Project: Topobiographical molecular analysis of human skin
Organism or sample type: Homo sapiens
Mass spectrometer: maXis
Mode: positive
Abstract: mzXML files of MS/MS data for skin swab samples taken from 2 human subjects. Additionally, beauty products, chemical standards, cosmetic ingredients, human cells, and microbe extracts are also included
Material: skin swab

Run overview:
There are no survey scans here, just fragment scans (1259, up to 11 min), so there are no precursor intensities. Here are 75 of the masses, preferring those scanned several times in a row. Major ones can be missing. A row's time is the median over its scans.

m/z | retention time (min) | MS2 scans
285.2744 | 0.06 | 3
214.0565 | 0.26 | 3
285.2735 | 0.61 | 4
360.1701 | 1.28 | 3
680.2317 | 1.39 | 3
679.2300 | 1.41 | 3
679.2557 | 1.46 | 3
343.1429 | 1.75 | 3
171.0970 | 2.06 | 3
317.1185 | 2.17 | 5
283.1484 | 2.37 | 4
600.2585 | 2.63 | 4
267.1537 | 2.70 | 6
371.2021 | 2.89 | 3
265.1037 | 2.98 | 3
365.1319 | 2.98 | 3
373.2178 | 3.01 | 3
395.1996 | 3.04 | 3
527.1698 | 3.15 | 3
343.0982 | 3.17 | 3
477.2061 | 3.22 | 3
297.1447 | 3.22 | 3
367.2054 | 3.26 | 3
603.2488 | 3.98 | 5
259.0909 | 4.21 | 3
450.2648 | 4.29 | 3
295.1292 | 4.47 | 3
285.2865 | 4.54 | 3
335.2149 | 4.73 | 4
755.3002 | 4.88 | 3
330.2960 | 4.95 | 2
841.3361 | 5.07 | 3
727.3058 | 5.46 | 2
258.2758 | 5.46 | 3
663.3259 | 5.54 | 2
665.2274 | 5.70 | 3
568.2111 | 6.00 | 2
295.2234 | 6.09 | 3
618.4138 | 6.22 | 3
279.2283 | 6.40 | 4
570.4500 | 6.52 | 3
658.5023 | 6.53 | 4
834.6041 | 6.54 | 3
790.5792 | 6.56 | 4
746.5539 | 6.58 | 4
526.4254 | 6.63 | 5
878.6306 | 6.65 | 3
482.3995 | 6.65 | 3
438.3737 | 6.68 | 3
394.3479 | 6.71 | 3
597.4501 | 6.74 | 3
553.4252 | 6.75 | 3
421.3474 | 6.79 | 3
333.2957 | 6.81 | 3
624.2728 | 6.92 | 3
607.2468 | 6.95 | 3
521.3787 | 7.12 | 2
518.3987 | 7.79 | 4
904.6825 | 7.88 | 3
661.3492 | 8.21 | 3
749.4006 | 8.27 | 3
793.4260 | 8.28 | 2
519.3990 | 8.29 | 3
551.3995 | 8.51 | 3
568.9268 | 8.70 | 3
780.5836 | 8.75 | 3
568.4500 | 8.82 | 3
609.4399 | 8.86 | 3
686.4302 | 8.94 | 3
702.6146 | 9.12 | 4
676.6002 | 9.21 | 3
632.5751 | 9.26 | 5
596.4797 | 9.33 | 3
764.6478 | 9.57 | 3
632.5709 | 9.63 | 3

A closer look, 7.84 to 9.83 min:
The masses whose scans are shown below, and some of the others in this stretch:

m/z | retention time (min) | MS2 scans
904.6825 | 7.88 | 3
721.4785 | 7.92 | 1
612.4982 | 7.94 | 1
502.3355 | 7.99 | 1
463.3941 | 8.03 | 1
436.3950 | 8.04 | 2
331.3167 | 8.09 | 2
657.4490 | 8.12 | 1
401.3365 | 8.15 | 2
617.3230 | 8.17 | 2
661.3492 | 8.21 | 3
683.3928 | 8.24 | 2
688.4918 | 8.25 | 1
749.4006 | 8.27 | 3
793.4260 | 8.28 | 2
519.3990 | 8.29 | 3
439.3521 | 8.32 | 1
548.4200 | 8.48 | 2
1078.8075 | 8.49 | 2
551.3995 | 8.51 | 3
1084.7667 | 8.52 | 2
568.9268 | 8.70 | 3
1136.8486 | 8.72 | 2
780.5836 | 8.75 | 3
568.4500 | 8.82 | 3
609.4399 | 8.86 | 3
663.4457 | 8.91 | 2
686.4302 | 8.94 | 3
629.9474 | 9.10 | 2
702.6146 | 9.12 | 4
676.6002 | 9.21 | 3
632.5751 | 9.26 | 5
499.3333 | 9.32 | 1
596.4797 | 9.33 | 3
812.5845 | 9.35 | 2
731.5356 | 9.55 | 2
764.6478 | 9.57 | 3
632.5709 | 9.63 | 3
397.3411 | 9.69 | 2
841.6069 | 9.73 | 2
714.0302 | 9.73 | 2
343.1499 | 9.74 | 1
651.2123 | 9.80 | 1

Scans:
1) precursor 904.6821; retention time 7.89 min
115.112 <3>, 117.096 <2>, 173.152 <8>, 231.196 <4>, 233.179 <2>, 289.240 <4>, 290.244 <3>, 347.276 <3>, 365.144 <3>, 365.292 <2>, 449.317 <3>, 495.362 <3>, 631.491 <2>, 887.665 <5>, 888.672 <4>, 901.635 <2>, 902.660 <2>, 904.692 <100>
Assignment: Ion formula probably C46H98NO15+. Another ion of the same compound would help confirm this.
Peak formulas, by exact mass:
  115.112 = C7H15O+
  173.152 = C10H21O2+
  231.196 = C13H27O3+
  290.244 = C19H32NO+
  347.276 = C19H39O5+
  365.144 = C15H25O10+
  449.317 = C34H41+
  887.665 = C46H95O15+ loss of NH3
  904.692 = C46H98NO15+ precursor

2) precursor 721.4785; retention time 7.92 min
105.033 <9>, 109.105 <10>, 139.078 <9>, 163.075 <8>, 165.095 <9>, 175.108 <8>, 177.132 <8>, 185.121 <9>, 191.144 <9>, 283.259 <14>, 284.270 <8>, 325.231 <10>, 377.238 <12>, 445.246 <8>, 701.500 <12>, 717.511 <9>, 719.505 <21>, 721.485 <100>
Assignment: Ion formula probably C36H74KO11+. Another ion of the same compound would help confirm this.

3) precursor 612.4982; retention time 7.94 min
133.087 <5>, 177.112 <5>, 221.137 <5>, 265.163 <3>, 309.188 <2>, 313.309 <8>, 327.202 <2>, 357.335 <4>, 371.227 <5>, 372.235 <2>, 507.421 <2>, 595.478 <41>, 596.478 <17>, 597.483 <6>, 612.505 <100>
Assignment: Tentatively CCCCCCCCCCCCCCCCOCCOCCOCCOCCOCCOCCOCCOCCO or a related isomer (C32H66O9, [M+NH4]+). Class: Organooxygen compounds.
Peak formulas, by exact mass:
  265.163 = C12H25O6+
  309.188 = C14H29O7+
  313.309 = C20H41O2+
  371.227 = C16H35O9+
  507.421 = C28H59O7+ loss of C4H11NO2
  595.478 = C32H67O9+ loss of NH3
  612.505 = C32H70NO9+ precursor

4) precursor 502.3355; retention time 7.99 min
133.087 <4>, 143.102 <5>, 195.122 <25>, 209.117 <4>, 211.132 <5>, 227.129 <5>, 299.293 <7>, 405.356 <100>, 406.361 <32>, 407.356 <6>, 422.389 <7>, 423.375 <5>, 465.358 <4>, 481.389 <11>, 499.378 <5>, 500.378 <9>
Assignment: Ion C23H52NO8S+, likely [M+NH4]+ of C23H48O8S; structure open. This scan alone may not settle the call.
Peak formulas, by exact mass:
  195.122 = C8H19O5+
  211.132 = C12H19O3+
  299.293 = C19H39O2+
  405.356 = C23H49O5+ loss of H3NO3S
Chance of each structure for C23H48O8S [M+NH4]+:
  CCCCCCCCCCCCCCCOCCOCCOCCOCCOS(=O)(=O)O 44%
  other 56%

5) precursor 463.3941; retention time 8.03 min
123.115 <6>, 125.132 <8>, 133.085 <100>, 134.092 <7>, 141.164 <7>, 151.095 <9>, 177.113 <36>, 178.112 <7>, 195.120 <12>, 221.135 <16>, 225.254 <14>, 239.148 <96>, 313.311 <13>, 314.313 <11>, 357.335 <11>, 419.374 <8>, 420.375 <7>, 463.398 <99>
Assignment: Ion formula probably C26H55O6+. This scan alone may not settle the call.
Peak formulas, by exact mass:
  123.115 = C9H15+
  125.132 = C9H17+
  141.164 = C10H21+
  151.095 = C6H15O4+
  195.120 = C8H19O5+
  221.135 = C10H21O5+
  239.148 = C10H23O6+
  313.311 = C20H41O2+ loss of C6H14O4
  357.335 = C22H45O3+ loss of C4H10O3
  419.374 = C24H51O5+ loss of C2H4O
  463.398 = C26H55O6+ precursor
Chance of each structure for C26H54O6 [M+H]+:
  2-[2-[2-[2-(2-hexadecoxyethoxy)ethoxy]ethoxy]ethoxy]ethanol, CCCCCCCCCCCCCCCCOCCOCCOCCOCCOCCO 28%
  CCCCCCCCC(CCCCCC)COCCOCCOCCOCCOCCO 4%
  CCCCCCCCCCOCCOCCOCCOCCOCCOCCCCCC 4%
  CCCCCCCCCCCCCC(CC)OCCOCCOCCOCCOCCO 3%
  CCCCCCCCOCCOCCOCCOCCOCCOCCCCCCCC 3%
  other 58%

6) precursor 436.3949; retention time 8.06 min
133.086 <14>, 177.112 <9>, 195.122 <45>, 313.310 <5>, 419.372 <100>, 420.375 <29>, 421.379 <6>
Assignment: Tentatively 2-[2-[2-(2-hexadecoxyethoxy)ethoxy]ethoxy]ethanol, CCCCCCCCCCCCCCCCOCCOCCOCCOCCO or a related isomer (C24H50O5, [M+NH4]+). Class: Organooxygen compounds.
Peak formulas, by exact mass:
  195.122 = C8H19O5+
  419.372 = C24H51O5+ loss of NH3

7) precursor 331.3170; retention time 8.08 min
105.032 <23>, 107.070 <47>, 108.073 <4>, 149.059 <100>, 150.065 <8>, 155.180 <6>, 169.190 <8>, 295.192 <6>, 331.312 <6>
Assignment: Ion formula probably C20H43O3+. Another ion of the same compound would help confirm this.

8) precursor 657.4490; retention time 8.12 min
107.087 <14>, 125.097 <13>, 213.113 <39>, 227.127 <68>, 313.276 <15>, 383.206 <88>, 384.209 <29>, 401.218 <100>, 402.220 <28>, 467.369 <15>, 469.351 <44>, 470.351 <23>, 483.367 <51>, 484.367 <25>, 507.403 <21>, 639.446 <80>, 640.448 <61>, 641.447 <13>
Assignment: Ion formula probably C36H65O10+.
Peak formulas, by exact mass:
  125.097 = C8H13O+
  213.113 = C11H17O4+
  227.127 = C12H19O4+
  383.206 = C20H31O7+
  401.218 = C20H33O8+
  467.369 = C28H51O5+ loss of C8H14O5
  469.351 = C27H49O6+ loss of C9H16O4
  483.367 = C28H51O6+ loss of C8H14O4
  507.403 = C31H55O5+ loss of C5H10O5
  639.446 = C36H63O9+ loss of H2O

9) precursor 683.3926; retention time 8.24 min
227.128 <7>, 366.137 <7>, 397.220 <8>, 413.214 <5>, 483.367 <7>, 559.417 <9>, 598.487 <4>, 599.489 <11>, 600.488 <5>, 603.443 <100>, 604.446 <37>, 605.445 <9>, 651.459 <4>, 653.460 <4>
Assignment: Ion formula probably C31H64NaO12S+. This scan alone may not settle the call.
Peak formulas, by exact mass:
  227.128 = C12H19O4+
  397.220 = C18H37O7S+
  413.214 = C18H37O8S+
  559.417 = C29H60NaO8+ loss of C2H4O4S
  603.443 = C31H64NaO9+ loss of SO3
Chance of each structure for C31H64O12S [M+Na]+:
  CCCCCCCCCCCCCCCOCCOCCOCCOCCOCCOCCOCCOCCOS(=O)(=O)O (in silico) 12%
  other 88%

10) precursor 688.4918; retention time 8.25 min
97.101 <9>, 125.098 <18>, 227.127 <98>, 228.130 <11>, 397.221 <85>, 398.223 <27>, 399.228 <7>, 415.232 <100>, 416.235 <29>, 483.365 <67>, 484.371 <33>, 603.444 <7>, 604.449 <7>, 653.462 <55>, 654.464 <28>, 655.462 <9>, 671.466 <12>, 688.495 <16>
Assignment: Ion formula probably C37H70NO10+.
Peak formulas, by exact mass:
  97.101 = C7H13+
  227.127 = C12H19O4+
  415.232 = C21H35O8+
  483.365 = C28H51O6+
  603.444 = C33H63O9+ loss of C4H7NO
  604.449 = C36H62NO6+
  653.462 = C37H65O9+ loss of H2O + NH3
  671.466 = C37H67O10+ loss of NH3
  688.495 = C37H70NO10+ precursor

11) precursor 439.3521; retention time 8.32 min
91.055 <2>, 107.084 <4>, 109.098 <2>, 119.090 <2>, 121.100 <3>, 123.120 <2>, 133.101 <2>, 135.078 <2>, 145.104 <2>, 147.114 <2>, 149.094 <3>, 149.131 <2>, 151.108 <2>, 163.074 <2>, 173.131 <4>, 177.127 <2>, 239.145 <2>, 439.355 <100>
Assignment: Ion formula probably C30H47O2+. This scan alone may not settle the call.
Peak formulas, by exact mass:
  91.055 = C7H7+
  107.084 = C8H11+
  121.100 = C9H13+
  133.101 = C10H13+
  135.078 = C9H11O+
  147.114 = C11H15+
  149.094 = C10H13O+
  149.131 = C11H17+
  163.074 = C10H11O2+
  173.131 = C13H17+
  177.127 = C12H17O+
  239.145 = C17H19O+
  439.355 = C30H47O2+ precursor

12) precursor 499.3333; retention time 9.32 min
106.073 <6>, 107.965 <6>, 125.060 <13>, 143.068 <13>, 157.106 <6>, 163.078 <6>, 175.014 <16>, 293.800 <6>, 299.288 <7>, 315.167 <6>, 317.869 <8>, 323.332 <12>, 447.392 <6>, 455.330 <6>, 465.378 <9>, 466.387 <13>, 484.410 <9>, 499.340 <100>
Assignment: Ion formula probably C29H48NaO5+. Another ion of the same compound would help confirm this.

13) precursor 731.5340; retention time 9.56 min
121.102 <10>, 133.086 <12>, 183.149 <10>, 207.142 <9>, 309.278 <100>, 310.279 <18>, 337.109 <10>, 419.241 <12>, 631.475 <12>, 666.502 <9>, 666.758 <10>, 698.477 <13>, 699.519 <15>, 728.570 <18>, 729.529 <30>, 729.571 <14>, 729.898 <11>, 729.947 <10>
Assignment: Ion formula probably C42H76NaO8+. Another ion of the same compound would help confirm this.
Peak formulas, by exact mass:
  121.102 = C9H13+
  309.278 = C20H37O2+
  419.241 = C22H36NaO6+
  699.519 = C41H72NaO7+ loss of CH4O

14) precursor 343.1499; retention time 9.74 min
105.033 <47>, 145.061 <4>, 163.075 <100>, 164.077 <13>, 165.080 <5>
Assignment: Tentatively Di(propylene glycol) dibenzoate, CC(COCC(C)OC(=O)c1ccccc1)OC(=O)c1ccccc1 (C20H22O5, [M+H]+). This scan alone may not settle the call.
Peak formulas, by exact mass:
  105.033 = C7H5O+
  163.075 = C10H11O2+ loss of C10H12O3
Chance of each structure for C20H22O5 [M+H]+:
  Di(propylene glycol) dibenzoate, CC(COCC(C)OC(=O)c1ccccc1)OC(=O)c1ccccc1 62%
  3-(3-benzoyloxypropoxy)propyl benzoate, O=C(OCCCOCCCOC(=O)c1ccccc1)c1ccccc1 3%
  other 35%

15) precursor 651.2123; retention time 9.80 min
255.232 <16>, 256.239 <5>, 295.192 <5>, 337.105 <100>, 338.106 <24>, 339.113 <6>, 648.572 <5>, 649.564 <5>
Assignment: Ion formula probably C36H36NaO10+. This scan alone may not settle the call.
Peak formulas, by exact mass:
  295.192 = C17H27O4+

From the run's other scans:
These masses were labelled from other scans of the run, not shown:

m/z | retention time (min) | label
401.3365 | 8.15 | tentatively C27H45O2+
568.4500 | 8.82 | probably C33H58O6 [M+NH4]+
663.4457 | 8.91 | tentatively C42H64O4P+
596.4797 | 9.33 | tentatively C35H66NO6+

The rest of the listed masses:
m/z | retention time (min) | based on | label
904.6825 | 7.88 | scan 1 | tentatively C46H98NO15+
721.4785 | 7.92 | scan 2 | tentatively C36H74KO11+
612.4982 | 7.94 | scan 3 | tentatively CCCCCCCCCCCCCCCCOCCOCCOCCOCCOCCOCCOCCOCCO or an isomer, C32H66O9 [M+NH4]+, usually a lab contaminant
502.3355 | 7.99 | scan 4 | probably C23H48O8S [M+NH4]+, in a PEG-type series, so probably a contaminant
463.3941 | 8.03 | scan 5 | tentatively C26H55O6+
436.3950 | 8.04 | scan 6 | tentatively 2-[2-[2-(2-hexadecoxyethoxy)ethoxy]ethoxy]ethanol or an isomer, C24H50O5 [M+NH4]+, usually a lab contaminant
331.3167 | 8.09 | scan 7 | tentatively C20H43O3+
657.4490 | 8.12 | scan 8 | tentatively C36H65O10+
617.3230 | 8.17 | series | probably a PEG-type polymer or detergent, in a series with steps of C2H4O
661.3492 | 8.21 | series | probably a PEG-type polymer or detergent, in a series with steps of C2H4O
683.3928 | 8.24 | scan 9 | tentatively C31H64NaO12S+
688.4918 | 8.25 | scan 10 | tentatively C37H70NO10+
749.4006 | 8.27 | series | probably a PEG-type polymer or detergent, in a series with steps of C2H4O
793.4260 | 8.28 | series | probably a PEG-type polymer or detergent, in a series with steps of C2H4O
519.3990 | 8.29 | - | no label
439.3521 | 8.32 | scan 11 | tentatively C30H47O2+
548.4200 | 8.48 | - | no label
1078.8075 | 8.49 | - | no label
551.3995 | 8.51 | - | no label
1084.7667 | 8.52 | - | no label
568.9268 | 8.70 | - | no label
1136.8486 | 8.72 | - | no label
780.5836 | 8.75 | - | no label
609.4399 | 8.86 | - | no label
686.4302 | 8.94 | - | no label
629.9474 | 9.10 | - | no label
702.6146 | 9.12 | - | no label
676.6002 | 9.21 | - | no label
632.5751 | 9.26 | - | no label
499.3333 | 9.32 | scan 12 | tentatively C29H48NaO5+
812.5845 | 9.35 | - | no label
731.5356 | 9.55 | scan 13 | tentatively C42H76NaO8+
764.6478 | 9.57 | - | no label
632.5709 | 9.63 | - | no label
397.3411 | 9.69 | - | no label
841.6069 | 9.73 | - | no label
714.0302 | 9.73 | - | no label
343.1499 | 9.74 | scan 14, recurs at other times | tentatively Di(propylene glycol) dibenzoate, C20H22O5 [M+H]+, usually a lab contaminant (perhaps background, or a peak's tail)
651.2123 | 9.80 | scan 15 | tentatively C36H36NaO10+